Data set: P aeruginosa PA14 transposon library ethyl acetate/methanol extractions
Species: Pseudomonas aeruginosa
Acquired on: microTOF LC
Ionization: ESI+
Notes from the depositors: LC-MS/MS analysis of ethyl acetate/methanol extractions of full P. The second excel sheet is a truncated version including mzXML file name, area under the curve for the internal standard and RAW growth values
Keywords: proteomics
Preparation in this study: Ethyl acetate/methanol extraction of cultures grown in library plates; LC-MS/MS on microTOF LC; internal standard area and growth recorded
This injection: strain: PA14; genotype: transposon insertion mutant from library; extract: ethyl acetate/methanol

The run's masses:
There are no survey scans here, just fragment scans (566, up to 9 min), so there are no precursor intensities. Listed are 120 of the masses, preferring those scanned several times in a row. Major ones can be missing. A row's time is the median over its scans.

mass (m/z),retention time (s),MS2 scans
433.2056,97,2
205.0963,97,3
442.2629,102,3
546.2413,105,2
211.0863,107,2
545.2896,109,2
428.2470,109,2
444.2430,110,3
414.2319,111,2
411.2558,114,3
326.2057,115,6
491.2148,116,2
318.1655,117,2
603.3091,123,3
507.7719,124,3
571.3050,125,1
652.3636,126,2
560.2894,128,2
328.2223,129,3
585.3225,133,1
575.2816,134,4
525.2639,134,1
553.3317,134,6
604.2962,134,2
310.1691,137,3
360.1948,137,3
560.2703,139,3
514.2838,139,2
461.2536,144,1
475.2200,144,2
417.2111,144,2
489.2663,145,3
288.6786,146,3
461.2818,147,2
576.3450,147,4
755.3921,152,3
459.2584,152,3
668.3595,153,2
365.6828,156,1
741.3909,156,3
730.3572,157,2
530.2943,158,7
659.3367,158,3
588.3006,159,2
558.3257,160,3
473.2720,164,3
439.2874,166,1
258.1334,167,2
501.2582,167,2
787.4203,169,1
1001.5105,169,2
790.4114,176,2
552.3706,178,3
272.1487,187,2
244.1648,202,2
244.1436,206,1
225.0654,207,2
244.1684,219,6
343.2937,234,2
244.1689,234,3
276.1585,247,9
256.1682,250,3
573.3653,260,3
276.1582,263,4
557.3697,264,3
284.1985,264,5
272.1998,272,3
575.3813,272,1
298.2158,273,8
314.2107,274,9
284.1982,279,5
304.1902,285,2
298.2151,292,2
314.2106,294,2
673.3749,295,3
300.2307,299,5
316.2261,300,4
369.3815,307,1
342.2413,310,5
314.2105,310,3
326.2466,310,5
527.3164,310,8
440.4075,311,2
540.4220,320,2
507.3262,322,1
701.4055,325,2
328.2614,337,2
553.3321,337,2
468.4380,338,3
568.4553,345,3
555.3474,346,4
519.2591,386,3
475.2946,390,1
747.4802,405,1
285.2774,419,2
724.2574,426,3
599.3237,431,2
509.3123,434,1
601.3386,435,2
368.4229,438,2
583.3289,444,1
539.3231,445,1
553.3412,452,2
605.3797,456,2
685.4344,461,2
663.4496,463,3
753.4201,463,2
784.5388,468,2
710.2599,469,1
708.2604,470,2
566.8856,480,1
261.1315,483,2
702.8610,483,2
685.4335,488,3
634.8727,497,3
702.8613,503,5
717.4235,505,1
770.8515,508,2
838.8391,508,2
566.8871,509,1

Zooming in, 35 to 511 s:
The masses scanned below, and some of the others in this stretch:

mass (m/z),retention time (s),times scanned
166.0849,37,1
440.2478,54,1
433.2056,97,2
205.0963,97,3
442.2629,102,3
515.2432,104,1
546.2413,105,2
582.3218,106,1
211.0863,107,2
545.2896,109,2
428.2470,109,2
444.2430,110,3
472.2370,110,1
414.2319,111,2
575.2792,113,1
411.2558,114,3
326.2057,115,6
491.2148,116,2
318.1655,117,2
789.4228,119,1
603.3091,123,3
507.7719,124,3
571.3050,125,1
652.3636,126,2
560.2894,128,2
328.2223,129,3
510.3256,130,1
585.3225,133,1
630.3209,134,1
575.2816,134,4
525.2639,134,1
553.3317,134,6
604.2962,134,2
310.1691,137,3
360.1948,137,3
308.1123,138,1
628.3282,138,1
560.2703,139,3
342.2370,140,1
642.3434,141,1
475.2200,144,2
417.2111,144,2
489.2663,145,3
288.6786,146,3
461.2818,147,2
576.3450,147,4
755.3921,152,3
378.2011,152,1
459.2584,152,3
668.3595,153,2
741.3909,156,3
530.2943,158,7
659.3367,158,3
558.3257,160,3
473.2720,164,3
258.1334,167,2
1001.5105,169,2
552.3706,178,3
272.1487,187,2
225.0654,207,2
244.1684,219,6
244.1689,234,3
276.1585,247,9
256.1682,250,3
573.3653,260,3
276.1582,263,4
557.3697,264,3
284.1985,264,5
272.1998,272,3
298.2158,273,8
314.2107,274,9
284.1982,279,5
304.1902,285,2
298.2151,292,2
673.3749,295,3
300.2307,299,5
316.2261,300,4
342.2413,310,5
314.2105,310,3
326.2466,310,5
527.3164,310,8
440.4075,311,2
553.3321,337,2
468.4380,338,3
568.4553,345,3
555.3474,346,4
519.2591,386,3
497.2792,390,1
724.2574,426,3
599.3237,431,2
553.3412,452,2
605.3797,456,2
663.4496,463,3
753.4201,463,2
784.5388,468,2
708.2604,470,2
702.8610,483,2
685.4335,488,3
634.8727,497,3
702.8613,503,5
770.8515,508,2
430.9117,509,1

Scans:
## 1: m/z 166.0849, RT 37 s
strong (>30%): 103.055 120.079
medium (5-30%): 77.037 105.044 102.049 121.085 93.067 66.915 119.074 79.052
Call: [M+H]+ of C9H11NO2; best candidate, uncertain: Phenylalanine, NC(Cc1ccccc1)C(=O)O. (p = 0.66).
Ranked candidates for C9H11NO2 [M+H]+:
0.66 Phenylalanine, NC(Cc1ccccc1)C(=O)O
0.34 not listed
Assigned peaks:
77.037 C6H5+ loss of C3H7NO2
79.052 C6H7+ loss of C3H5NO2
103.055 C8H7+ loss of CH5NO2
120.079 C8H10N+ loss of CH2O2

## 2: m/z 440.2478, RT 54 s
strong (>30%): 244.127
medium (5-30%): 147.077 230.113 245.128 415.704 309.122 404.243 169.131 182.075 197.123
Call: Best ion formula, uncertain: C20H34N5O6+. This scan alone may not settle the call. (p = 0.66).
Ranked candidates for C20H33N5O6 [M+H]+:
0.12 CC(C)C(NC(=O)C1CCCN1)C(=O)N1CCCC1C(=O)NC(CCC(N)=O)C(=O)O (in silico)
0.88 not listed
Assigned peaks:
147.077 C5H11N2O3+
197.123 C5H17N4O4+
230.113 C9H16N3O4+
309.122 C13H17N4O5+ loss of C7H17NO

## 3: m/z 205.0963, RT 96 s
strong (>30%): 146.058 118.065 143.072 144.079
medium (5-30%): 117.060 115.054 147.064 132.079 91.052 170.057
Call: [M+H]+ of C11H12N2O2, probably Tryptophan, NC(Cc1c[nH]c2ccccc12)C(=O)O. (p = 0.71).
Ranked candidates for C11H12N2O2 [M+H]+:
0.71 Tryptophan, NC(Cc1c[nH]c2ccccc12)C(=O)O
0.29 not listed
Assigned peaks:
91.052 C7H7+ loss of C4H6N2O2
115.054 C9H7+ loss of C2H6N2O2
118.065 C8H8N+ (piece *c1c[nH]c2ccccc12)
144.079 C10H10N+ loss of CH3NO2
146.058 C9H8NO+ loss of C2H5NO

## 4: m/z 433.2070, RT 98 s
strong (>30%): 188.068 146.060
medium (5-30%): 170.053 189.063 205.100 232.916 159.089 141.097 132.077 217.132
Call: Ion C21H29N4O6+, likely [M+H]+ of C21H28N4O6; structure open. This scan alone may not settle the call. (p = 0.87).
Assigned peaks:
132.077 C4H10N3O2+
146.060 C9H8NO+
205.100 C16H13+

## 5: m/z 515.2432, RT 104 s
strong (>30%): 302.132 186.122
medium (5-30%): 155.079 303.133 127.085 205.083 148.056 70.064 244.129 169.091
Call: Ion C21H35N6O9+, likely [M+H]+ of C21H34N6O9; structure open. This scan alone may not settle the call. (p = 0.73).
Ranked candidates for C21H34N6O9 [M+H]+:
0.15 CC(C)C(NC(=O)C(N)CC(N)=O)C(=O)N1CCCC1C(=O)NCC(=O)NC(CCC(=O)O)C(=O)O (in silico)
0.85 not listed
Assigned peaks:
70.064 C4H8N+
244.129 C10H18N3O4+

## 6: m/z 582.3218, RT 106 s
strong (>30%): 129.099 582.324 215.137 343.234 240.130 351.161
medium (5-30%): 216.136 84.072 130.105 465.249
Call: Ion C26H44N7O8+, likely [M+H]+ of C26H43N7O8; structure open. This scan alone may not settle the call. (p = 0.76).
Ranked candidates for C26H43N7O8 [M+H]+:
0.12 CC(C)C(NC(=O)C1CCCN1C(=O)C(CCCCN)NC(=O)C(CCC(N)=O)NC(=O)C1CCC(=O)N1)C(=O)O (in silico)
0.88 not listed
Assigned peaks:
240.130 C6H18N5O5+
351.161 C11H23N6O7+
582.324 C26H44N7O8+ precursor

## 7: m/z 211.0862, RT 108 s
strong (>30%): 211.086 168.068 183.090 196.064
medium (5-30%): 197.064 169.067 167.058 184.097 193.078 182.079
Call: [M+H]+ of C13H10N2O, probably Pyocyanin, C[n+]1c2ccccc2nc2c([O-])cccc21. (p = 0.89).
Ranked candidates for C13H10N2O [M+H]+:
0.89 Pyocyanin, C[n+]1c2ccccc2nc2c([O-])cccc21
0.11 not listed
Assigned peaks:
183.090 C12H11N2+ loss of CO
211.086 C13H11N2O+ precursor

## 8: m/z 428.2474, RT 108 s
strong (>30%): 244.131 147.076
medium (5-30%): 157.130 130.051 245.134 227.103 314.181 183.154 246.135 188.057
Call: Ion C19H34N5O6+, likely [M+H]+ of C19H33N5O6; structure open. This scan alone may not settle the call. (p = 0.82).
Ranked candidates for C19H33N5O6 [M+H]+:
0.11 CCC(C)C(NC(=O)C(C)N)C(=O)N1CCCC1C(=O)NC(CCC(N)=O)C(=O)O (in silico)
0.07 CC(C)CC(NC(=O)C(C)N)C(=O)N1CCCC1C(=O)NC(CCC(N)=O)C(=O)O (in silico)
0.82 not listed
Assigned peaks:
130.051 C5H8NO3+
147.076 C5H11N2O3+
227.103 C10H15N2O4+
244.131 C10H18N3O4+ loss of C9H16N2O2
314.181 C13H24N5O4+ loss of C6H10O2

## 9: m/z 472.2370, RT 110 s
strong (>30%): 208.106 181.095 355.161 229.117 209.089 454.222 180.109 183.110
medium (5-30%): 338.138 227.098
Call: Best ion formula, uncertain: C20H34N5O8+. This scan alone may not settle the call. (p = 0.68).
Assigned peaks:
183.110 C4H15N4O4+
227.098 C5H15N4O6+
355.161 C15H23N4O6+ loss of C5H11NO2

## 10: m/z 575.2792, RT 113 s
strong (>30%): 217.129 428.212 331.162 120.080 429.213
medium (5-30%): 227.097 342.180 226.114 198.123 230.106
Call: Best ion formula, uncertain: C27H39N6O8+. This scan alone may not settle the call. (p = 0.70).
Ranked candidates for C27H38N6O8 [M+H]+:
0.24 NC(=O)CCC(NC(=O)C1CCCN1C(=O)C1CCCN1C(=O)C(N)Cc1ccccc1)C(=O)NC(CO)C(=O)O
0.76 not listed
Assigned peaks:
120.080 C8H10N+
198.123 C9H16N3O2+
217.129 C8H17N4O3+
226.114 C5H16N5O5+
227.097 C5H15N4O6+
230.106 C11H12N5O+

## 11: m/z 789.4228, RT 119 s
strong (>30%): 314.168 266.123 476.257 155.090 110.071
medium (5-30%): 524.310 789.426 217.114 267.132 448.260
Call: Ion C36H57N10O10+, likely [M+H]+ of C36H56N10O10; structure open. This scan alone may not settle the call. (p = 0.72).
Assigned peaks:
110.071 C5H8N3+
789.426 C36H57N10O10+ precursor

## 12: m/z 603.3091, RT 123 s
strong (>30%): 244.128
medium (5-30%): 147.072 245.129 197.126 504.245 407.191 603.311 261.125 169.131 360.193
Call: Likely CC(C)C(N)C(=O)N1CCCC1C(=O)NC(Cc1ccc(O)cc1)C(=O)N1CCCC1C(=O)NC(CCC(N)=O)C(=O)O or a close isomer (C29H42N6O8, [M+H]+). (p = 0.76).
Assigned peaks:
504.245 C24H34N5O7+ loss of C5H9NO
603.311 C29H43N6O8+ precursor

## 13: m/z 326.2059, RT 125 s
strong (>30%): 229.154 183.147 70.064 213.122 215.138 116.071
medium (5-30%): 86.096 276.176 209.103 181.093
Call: Best ion formula, uncertain: C16H28N3O4+. (p = 0.65).
Ranked candidates for C16H27N3O4 [M+H]+:
0.21 Ile-Pro-Pro, CCC(C)C(N)C(=O)N1CCCC1C(=O)N1CCCC1C(=O)O
0.10 Pro-Ile-Pro, CCC(C)C(NC(=O)C1CCCN1)C(=O)N1CCCC1C(=O)O
0.09 Pro-Leu-Pro, CC(C)CC(NC(=O)C1CCCN1)C(=O)N1CCCC1C(=O)O
0.09 Leu-Pro-Pro, CC(C)CC(N)C(=O)N1CCCC1C(=O)N1CCCC1C(=O)O
0.03 Pro-Pro-Ile, CCC(C)C(NC(=O)C1CCCN1C(=O)C1CCCN1)C(=O)O
0.48 not listed
Assigned peaks:
70.064 C4H8N+
86.096 C5H12N+
116.071 C5H10NO2+
183.147 C10H19N2O+ loss of C6H9NO3
213.122 C10H17N2O3+ loss of C6H11NO
215.138 C10H19N2O3+ loss of C6H9NO
229.154 C11H21N2O3+ loss of C5H7NO

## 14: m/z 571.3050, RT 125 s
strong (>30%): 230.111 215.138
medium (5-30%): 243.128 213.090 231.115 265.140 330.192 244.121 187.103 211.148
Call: Ion C25H43N6O9+, likely [M+H]+ of C25H42N6O9; structure open. This scan alone may not settle the call. (p = 0.70).
Ranked candidates for C25H42N6O9 [M+H]+:
0.31 CCC(C)C(NC(=O)C(N)CCC(=O)O)C(=O)NC(C(=O)N1CCCC1C(=O)NC(CC(N)=O)C(=O)O)C(C)C
0.69 not listed
Assigned peaks:
211.148 C16H19+
215.138 C10H19N2O3+
243.128 C6H19N4O6+
244.121 C12H14N5O+

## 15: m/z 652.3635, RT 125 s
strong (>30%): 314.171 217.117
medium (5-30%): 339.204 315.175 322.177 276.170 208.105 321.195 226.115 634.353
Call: Ion C30H50N7O9+, likely [M+H]+ of C30H49N7O9; structure open. (p = 0.89).
Ranked candidates for C30H49N7O9 [M+H]+:
0.13 CC(C)CC(NC(=O)C1CCCN1C(=O)C(N)CCC(N)=O)C(=O)N1CCCC1C(=O)N1CCCC1C(=O)NC(C(=O)O)C(C)O (in silico)
0.87 not listed
Assigned peaks:
208.105 C5H14N5O4+
226.115 C5H16N5O5+
276.170 C15H22N3O2+
634.353 C30H48N7O8+ loss of H2O

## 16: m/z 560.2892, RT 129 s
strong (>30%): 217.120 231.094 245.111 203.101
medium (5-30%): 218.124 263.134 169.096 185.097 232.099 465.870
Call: Ion C24H42N5O10+, likely [M+H]+ of C24H41N5O10; structure open. This scan alone may not settle the call. (p = 0.92).
Ranked candidates for C24H41N5O10 [M+H]+:
0.11 CCC(C)C(NC(=O)C(CCC(=O)O)NC(=O)C(N)C(C)O)C(=O)N1CCCC1C(=O)NC(C(=O)O)C(C)O (in silico)
0.07 CC(C)CC(NC(=O)C(CCC(=O)O)NC(=O)C(N)C(C)O)C(=O)N1CCCC1C(=O)NC(C(=O)O)C(C)O (in silico)
0.82 not listed
Assigned peaks:
169.096 C8H13N2O2+
185.097 C13H13O+
263.134 C9H19N4O5+

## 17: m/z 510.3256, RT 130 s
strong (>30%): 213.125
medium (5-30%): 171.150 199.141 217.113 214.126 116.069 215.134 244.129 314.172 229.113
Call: [M+H]+ of C25H43N5O6; a weak lead is CC(C)C(N)C(=O)NC(C(=O)NC(C(=O)N1CCCC1C(=O)N1CCCC1C(=O)O)C(C)C)C(C)C or something close to it. This scan alone may not settle the call. (p = 0.54).
Assigned peaks:
171.150 C9H19N2O+
229.113 C5H17N4O6+
244.129 C10H18N3O4+
314.172 C14H24N3O5+ loss of C11H20N2O

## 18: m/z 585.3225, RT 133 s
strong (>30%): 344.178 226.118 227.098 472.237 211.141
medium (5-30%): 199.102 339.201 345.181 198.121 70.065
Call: Best ion formula, uncertain: C26H45N6O9+. (p = 0.58).
Ranked candidates for C26H44N6O9 [M+H]+:
0.05 CC(C)CC(N)C(=O)N1CCCC1C(=O)NC(CCC(N)=O)C(=O)NC(CCC(=O)O)C(=O)NC(C(=O)O)C(C)C (in silico)
0.03 CC(C)CC(N)C(=O)NC(CCC(N)=O)C(=O)N1CCCC1C(=O)NC(CC(C)C)C(=O)NC(CC(=O)O)C(=O)O (in silico)
0.03 CC(C)CC(NC(=O)C(CCC(N)=O)NC(=O)C1CCCN1C(=O)C(N)C(C)C)C(=O)NC(CCC(=O)O)C(=O)O
0.89 not listed
Assigned peaks:
70.065 C4H8N+
199.102 C4H15N4O5+
211.141 C6H19N4O4+
226.118 C10H16N3O3+
227.098 C5H15N4O6+
472.237 C20H34N5O8+ loss of C6H11NO

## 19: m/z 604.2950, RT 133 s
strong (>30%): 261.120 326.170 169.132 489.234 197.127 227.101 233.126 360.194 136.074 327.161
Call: [M+H]+ of C29H41N5O9; a weak lead is beta-casochemotide-1, CC(C)C(NC(=O)C1CCCN1C(=O)C(N)Cc1ccc(O)cc1)C(=O)NC(CCC(=O)O)C(=O)N1CCCC1C(=O)O or something close to it. (p = 0.60).
Assigned peaks:
489.234 C24H33N4O7+ loss of C5H9NO2

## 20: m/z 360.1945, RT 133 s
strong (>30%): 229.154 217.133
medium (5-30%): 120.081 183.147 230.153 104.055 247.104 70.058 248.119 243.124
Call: Best ion formula, uncertain: C16H30N3O4S+. This scan alone may not settle the call. (p = 0.59).
Ranked candidates for C16H29N3O4S [M+H]+:
0.21 Met-Pro-Ile, CCC(C)C(NC(=O)C1CCCN1C(=O)C(N)CCSC)C(=O)O
0.06 Met-Pro-Leu, CSCCC(N)C(=O)N1CCCC1C(=O)NC(CC(C)C)C(=O)O
0.73 not listed
Assigned peaks:
120.081 C8H10N+
183.147 C10H19N2O+ loss of C6H11NO3S
217.133 C13H17N2O+
229.154 C11H21N2O3+ loss of C5H9NOS
230.153 C15H20NO+

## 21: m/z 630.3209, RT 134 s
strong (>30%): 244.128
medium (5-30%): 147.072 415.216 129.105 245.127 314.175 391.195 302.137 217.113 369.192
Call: Ion C30H44N7O8+, likely [M+H]+ of C30H43N7O8; structure open. This scan alone may not settle the call. (p = 0.83).
Ranked candidates for C30H43N7O8 [M+H]+:
0.18 NCCCCC(NC(=O)C1CCC(=O)N1)C(=O)NC(Cc1ccccc1)C(=O)N1CCCC1C(=O)NC(CCC(N)=O)C(=O)O (in silico)
0.82 not listed
Assigned peaks:
415.216 C18H31N4O7+

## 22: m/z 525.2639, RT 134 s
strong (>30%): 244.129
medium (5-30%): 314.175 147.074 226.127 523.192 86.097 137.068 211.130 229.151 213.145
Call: Best ion formula, uncertain: C23H37N6O8+. This scan alone may not settle the call. (p = 0.75).
Assigned peaks:
86.097 C5H12N+
213.145 C8H17N6O+
244.129 C10H18N3O4+

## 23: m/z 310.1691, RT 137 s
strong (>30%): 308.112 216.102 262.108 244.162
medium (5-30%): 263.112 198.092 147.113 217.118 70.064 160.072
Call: Best ion formula, uncertain: C19H21FN3+. This scan alone may not settle the call. Much of the strong signal is not assigned to this ion.

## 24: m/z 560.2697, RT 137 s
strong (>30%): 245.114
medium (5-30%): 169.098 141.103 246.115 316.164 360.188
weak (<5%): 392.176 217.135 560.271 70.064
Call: Likely CC(N)C(=O)N1CCCC1C(=O)NC(Cc1ccccc1)C(=O)N1CCCC1C(=O)NC(CCC(=O)O)C(=O)O or a close isomer (C27H37N5O8, [M+H]+). (p = 0.76). Likely class: Polypeptides.
Assigned peaks:
141.103 C7H13N2O+
169.098 C8H13N2O2+
217.135 C13H17N2O+
245.114 C10H17N2O5+
392.176 C14H26N5O8+ loss of C13H12
560.271 C27H38N5O8+ precursor

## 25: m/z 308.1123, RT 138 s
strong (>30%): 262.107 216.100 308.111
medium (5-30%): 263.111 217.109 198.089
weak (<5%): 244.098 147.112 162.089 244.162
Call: Best ion formula, uncertain: C15H18NO6+. (p = 0.61).
Assigned peaks:
216.100 C13H14NO2+ loss of C2H4O4
244.098 C14H14NO3+ loss of CH2O2 + H2O
262.107 C14H16NO4+ loss of CH2O2
308.111 C15H18NO6+ precursor

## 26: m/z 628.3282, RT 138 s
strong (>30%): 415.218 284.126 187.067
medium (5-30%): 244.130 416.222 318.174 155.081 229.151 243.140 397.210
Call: Ion C27H46N7O10+, likely [M+H]+ of C27H45N7O10; structure open. This scan alone may not settle the call. (p = 0.87).
Assigned peaks:
155.081 C7H11N2O2+

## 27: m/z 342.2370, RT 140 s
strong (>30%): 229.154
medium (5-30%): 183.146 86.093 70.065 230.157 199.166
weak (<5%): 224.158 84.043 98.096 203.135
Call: Likely diprotin A, CCC(C)C(N)C(=O)N1CCCC1C(=O)NC(C(=O)O)C(C)CC or a close isomer (C17H31N3O4, [M+H]+). (p = 0.86).
Ranked candidates for C17H31N3O4 [M+H]+:
0.19 diprotin A, CCC(C)C(N)C(=O)N1CCCC1C(=O)NC(C(=O)O)C(C)CC
0.05 Leu-Pro-Ile, CCC(C)C(NC(=O)C1CCCN1C(=O)C(N)CC(C)C)C(=O)O
0.05 Ile-Pro-Leu, CCC(C)C(N)C(=O)N1CCCC1C(=O)NC(CC(C)C)C(=O)O
0.71 not listed
Assigned peaks:
70.065 C4H8N+
229.154 C11H21N2O3+ loss of C6H11NO

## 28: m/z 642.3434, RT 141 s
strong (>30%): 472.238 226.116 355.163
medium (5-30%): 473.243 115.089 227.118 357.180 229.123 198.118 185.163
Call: Best ion formula, uncertain: C28H48N7O10+. This scan alone may not settle the call. (p = 0.69)

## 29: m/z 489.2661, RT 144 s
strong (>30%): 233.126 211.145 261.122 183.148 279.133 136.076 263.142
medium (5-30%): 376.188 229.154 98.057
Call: [M+H]+ of C25H36N4O6; a weak lead is CC(C)CC(N)C(=O)N1CCCC1C(=O)NC(Cc1ccc(O)cc1)C(=O)N1CCCC1C(=O)O or something close to it. (p = 0.52).
Ranked candidates for C25H36N4O6 [M+H]+:
0.38 CC(C)CC(N)C(=O)N1CCCC1C(=O)NC(Cc1ccc(O)cc1)C(=O)N1CCCC1C(=O)O
0.06 CCC(C)C(N)C(=O)N1CCCC1C(=O)NC(Cc1ccc(O)cc1)C(=O)N1CCCC1C(=O)O (in silico)
0.56 not listed
Assigned peaks:
136.076 C8H10NO+
183.148 C10H19N2O+
211.145 C11H19N2O2+
229.154 C11H21N2O3+
261.122 C14H17N2O3+

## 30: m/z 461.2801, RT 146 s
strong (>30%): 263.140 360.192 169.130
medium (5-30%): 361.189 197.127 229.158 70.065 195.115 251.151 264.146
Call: Best ion formula, uncertain: C22H38N4NaO5+. Another ion of the same compound would help confirm this. (p = 0.58).
Assigned peaks:
70.065 C4H8N+
169.130 C7H18N2NaO+

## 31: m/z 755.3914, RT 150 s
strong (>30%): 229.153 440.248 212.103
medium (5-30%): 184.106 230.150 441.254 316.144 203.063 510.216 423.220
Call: Ion C33H55N8O12+, likely [M+H]+ of C33H54N8O12; structure open. (p = 0.85).
Assigned peaks:
212.103 C9H14N3O3+
230.150 C10H20N3O3+

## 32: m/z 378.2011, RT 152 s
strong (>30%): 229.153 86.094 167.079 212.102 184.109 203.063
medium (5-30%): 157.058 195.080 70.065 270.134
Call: Reads as magnesium adduct ion (MgC18H30N2O5+). (p = 0.60)

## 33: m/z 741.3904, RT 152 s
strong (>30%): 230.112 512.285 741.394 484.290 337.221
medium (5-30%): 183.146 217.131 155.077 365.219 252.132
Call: [M+H]+ of C36H52N8O9; a weak lead is CCC(C)C(NC(=O)C1CCCN1C(=O)CNC(=O)C1CCCN1C(=O)C(N)Cc1ccccc1)C(=O)N1CCCC1C(=O)NC(CC(N)=O)C(=O)O or something close to it. (p = 0.52).
Assigned peaks:
217.131 C8H17N4O3+
741.394 C36H53N8O9+ precursor

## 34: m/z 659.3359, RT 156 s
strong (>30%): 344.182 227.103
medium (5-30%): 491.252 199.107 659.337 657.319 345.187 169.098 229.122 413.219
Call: Ion C32H47N6O9+, likely [M+H]+ of C32H46N6O9; structure open. (p = 0.90). Likely class: Carboxylic acids and derivatives.
Ranked candidates for C32H46N6O9 [M+H]+:
0.23 CC(N)C(=O)N1CCCC1C(=O)NC(Cc1ccccc1)C(=O)N1CCCC1C(=O)NC(CCC(=O)O)C(=O)NC(C(=O)O)C(C)C (in silico)
0.77 not listed
Assigned peaks:
169.098 C8H13N2O2+
199.107 C9H15N2O3+
659.337 C32H47N6O9+ precursor

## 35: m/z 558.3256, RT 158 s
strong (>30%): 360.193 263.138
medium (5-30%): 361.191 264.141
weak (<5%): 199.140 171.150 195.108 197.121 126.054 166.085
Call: Likely CC(C)C(N)C(=O)NC(C(=O)N1CCCC1C(=O)N1CCCC1C(=O)NC(Cc1ccccc1)C(=O)O)C(C)C or a close isomer (C29H43N5O6, [M+H]+). (p = 0.78). Likely class: Polypeptides.
Assigned peaks:
171.150 C9H19N2O+
360.193 C19H26N3O4+ loss of C10H18N2O2
361.191 C18H25N4O4+ loss of C11H19NO2

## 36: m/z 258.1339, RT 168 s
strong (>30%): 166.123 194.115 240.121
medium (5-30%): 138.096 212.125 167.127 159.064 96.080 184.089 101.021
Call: Best ion formula, uncertain: C12H20NO5+. (p = 0.66).
Assigned peaks:
96.080 C6H10N+ loss of C6H10O5
101.021 C4H5O3+ loss of C8H15NO2
159.064 C7H11O4+ loss of C5H9NO
166.123 C10H16NO+ loss of C2H4O4
240.121 C12H18NO4+ loss of H2O

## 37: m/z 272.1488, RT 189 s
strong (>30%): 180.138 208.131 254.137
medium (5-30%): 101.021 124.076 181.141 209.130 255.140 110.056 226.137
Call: Ion C13H22NO5+, likely [M+H]+ of C13H21NO5; structure open. This scan alone may not settle the call. (p = 0.76).
Assigned peaks:
124.076 C7H10NO+ loss of C6H12O4
180.138 C11H18NO+ loss of C2H4O4
254.137 C13H20NO4+ loss of H2O

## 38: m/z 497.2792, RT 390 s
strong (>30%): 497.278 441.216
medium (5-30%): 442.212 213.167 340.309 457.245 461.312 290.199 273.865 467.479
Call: Ion formula C28H43NaO4P+; adduct and structure open. Another ion of the same compound would help confirm this.

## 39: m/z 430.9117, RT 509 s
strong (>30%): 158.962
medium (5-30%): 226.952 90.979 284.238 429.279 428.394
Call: Likely salt cluster ion. (p = 0.84)

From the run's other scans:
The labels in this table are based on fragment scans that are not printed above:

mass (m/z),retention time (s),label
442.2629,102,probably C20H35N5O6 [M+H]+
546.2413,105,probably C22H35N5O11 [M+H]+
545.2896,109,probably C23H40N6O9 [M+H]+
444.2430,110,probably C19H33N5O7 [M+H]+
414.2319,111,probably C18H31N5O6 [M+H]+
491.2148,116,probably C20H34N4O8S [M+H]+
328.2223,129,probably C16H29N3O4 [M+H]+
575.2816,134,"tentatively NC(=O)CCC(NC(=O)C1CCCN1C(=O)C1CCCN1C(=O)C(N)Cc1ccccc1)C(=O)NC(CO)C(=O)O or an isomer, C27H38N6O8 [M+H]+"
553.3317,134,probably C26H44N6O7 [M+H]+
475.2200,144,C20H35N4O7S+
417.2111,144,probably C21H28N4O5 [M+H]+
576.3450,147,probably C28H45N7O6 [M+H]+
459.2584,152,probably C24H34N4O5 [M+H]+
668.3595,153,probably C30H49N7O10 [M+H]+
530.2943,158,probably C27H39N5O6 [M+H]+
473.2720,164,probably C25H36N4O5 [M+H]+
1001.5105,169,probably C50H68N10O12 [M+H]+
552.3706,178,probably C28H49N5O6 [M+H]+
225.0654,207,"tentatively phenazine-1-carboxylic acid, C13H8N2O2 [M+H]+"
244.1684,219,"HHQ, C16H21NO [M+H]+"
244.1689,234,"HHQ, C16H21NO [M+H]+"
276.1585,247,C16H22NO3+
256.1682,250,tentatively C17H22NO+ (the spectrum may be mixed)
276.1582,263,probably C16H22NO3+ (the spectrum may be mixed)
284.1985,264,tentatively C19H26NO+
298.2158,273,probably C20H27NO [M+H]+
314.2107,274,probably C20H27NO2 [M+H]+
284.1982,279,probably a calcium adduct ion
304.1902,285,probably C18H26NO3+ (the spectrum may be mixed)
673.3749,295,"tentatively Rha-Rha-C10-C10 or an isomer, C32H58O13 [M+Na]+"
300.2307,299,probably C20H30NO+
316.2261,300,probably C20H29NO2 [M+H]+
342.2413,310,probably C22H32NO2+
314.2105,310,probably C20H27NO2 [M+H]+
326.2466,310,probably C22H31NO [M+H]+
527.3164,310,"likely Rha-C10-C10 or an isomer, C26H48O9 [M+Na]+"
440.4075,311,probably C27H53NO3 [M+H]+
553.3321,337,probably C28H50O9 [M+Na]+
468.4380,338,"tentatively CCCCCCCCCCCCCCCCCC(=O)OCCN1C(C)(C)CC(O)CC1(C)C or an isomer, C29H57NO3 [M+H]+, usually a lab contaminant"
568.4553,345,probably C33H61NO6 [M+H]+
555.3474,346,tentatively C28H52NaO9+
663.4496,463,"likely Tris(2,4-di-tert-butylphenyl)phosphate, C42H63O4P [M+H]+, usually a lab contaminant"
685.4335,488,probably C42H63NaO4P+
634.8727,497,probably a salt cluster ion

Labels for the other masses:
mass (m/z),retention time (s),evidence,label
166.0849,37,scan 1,"tentatively Phenylalanine, C9H11NO2 [M+H]+"
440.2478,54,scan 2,tentatively C20H34N5O6+
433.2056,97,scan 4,probably C21H28N4O6 [M+H]+
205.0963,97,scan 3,"likely Tryptophan, C11H12N2O2 [M+H]+"
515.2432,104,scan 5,probably C21H34N6O9 [M+H]+
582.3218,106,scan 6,probably C26H43N7O8 [M+H]+
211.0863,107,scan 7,"likely Pyocyanin, C13H10N2O [M+H]+"
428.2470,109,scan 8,probably C19H33N5O6 [M+H]+
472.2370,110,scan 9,tentatively C20H34N5O8+
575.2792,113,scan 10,tentatively C27H39N6O8+
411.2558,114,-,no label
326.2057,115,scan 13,tentatively C16H28N3O4+
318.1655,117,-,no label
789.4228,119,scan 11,probably C36H56N10O10 [M+H]+
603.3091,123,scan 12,"likely CC(C)C(N)C(=O)N1CCCC1C(=O)NC(Cc1ccc(O)cc1)C(=O)N1CCCC1C(=O)NC(CCC(N)=O)C(=O)O or an isomer, C29H42N6O8 [M+H]+"
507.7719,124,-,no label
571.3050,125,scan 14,probably C25H42N6O9 [M+H]+
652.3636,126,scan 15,probably C30H49N7O9 [M+H]+
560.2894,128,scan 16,probably C24H41N5O10 [M+H]+
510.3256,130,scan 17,"tentatively CC(C)C(N)C(=O)NC(C(=O)NC(C(=O)N1CCCC1C(=O)N1CCCC1C(=O)O)C(C)C)C(C)C or an isomer, C25H43N5O6 [M+H]+"
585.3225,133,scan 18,tentatively C26H45N6O9+
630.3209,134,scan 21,probably C30H43N7O8 [M+H]+
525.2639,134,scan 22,tentatively C23H37N6O8+
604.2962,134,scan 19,"tentatively beta-casochemotide-1 or an isomer, C29H41N5O9 [M+H]+"
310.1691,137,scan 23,tentatively C19H21FN3+ (the spectrum may be mixed)
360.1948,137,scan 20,tentatively C16H30N3O4S+
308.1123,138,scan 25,tentatively C15H18NO6+
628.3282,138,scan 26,probably C27H45N7O10 [M+H]+
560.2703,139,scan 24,"likely CC(N)C(=O)N1CCCC1C(=O)NC(Cc1ccccc1)C(=O)N1CCCC1C(=O)NC(CCC(=O)O)C(=O)O or an isomer, C27H37N5O8 [M+H]+"
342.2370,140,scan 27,"likely diprotin A or an isomer, C17H31N3O4 [M+H]+"
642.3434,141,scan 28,tentatively C28H48N7O10+
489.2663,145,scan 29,"tentatively CC(C)CC(N)C(=O)N1CCCC1C(=O)NC(Cc1ccc(O)cc1)C(=O)N1CCCC1C(=O)O or an isomer, C25H36N4O6 [M+H]+"
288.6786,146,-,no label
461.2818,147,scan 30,tentatively C22H38N4NaO5+
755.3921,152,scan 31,probably C33H54N8O12 [M+H]+
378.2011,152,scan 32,probably a magnesium adduct ion
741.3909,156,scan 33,"tentatively CCC(C)C(NC(=O)C1CCCN1C(=O)CNC(=O)C1CCCN1C(=O)C(N)Cc1ccccc1)C(=O)N1CCCC1C(=O)NC(CC(N)=O)C(=O)O or an isomer, C36H52N8O9 [M+H]+"
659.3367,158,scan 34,probably C32H46N6O9 [M+H]+
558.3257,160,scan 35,"likely CC(C)C(N)C(=O)NC(C(=O)N1CCCC1C(=O)N1CCCC1C(=O)NC(Cc1ccccc1)C(=O)O)C(C)C or an isomer, C29H43N5O6 [M+H]+"
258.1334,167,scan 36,tentatively C12H20NO5+
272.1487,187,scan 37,probably C13H21NO5 [M+H]+
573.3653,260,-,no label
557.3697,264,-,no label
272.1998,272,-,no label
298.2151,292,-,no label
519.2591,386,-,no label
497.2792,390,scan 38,probably C28H43NaO4P+
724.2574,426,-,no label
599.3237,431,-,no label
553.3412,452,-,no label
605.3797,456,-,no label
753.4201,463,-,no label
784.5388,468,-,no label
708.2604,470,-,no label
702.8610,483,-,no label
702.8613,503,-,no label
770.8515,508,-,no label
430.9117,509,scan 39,probably a salt cluster ion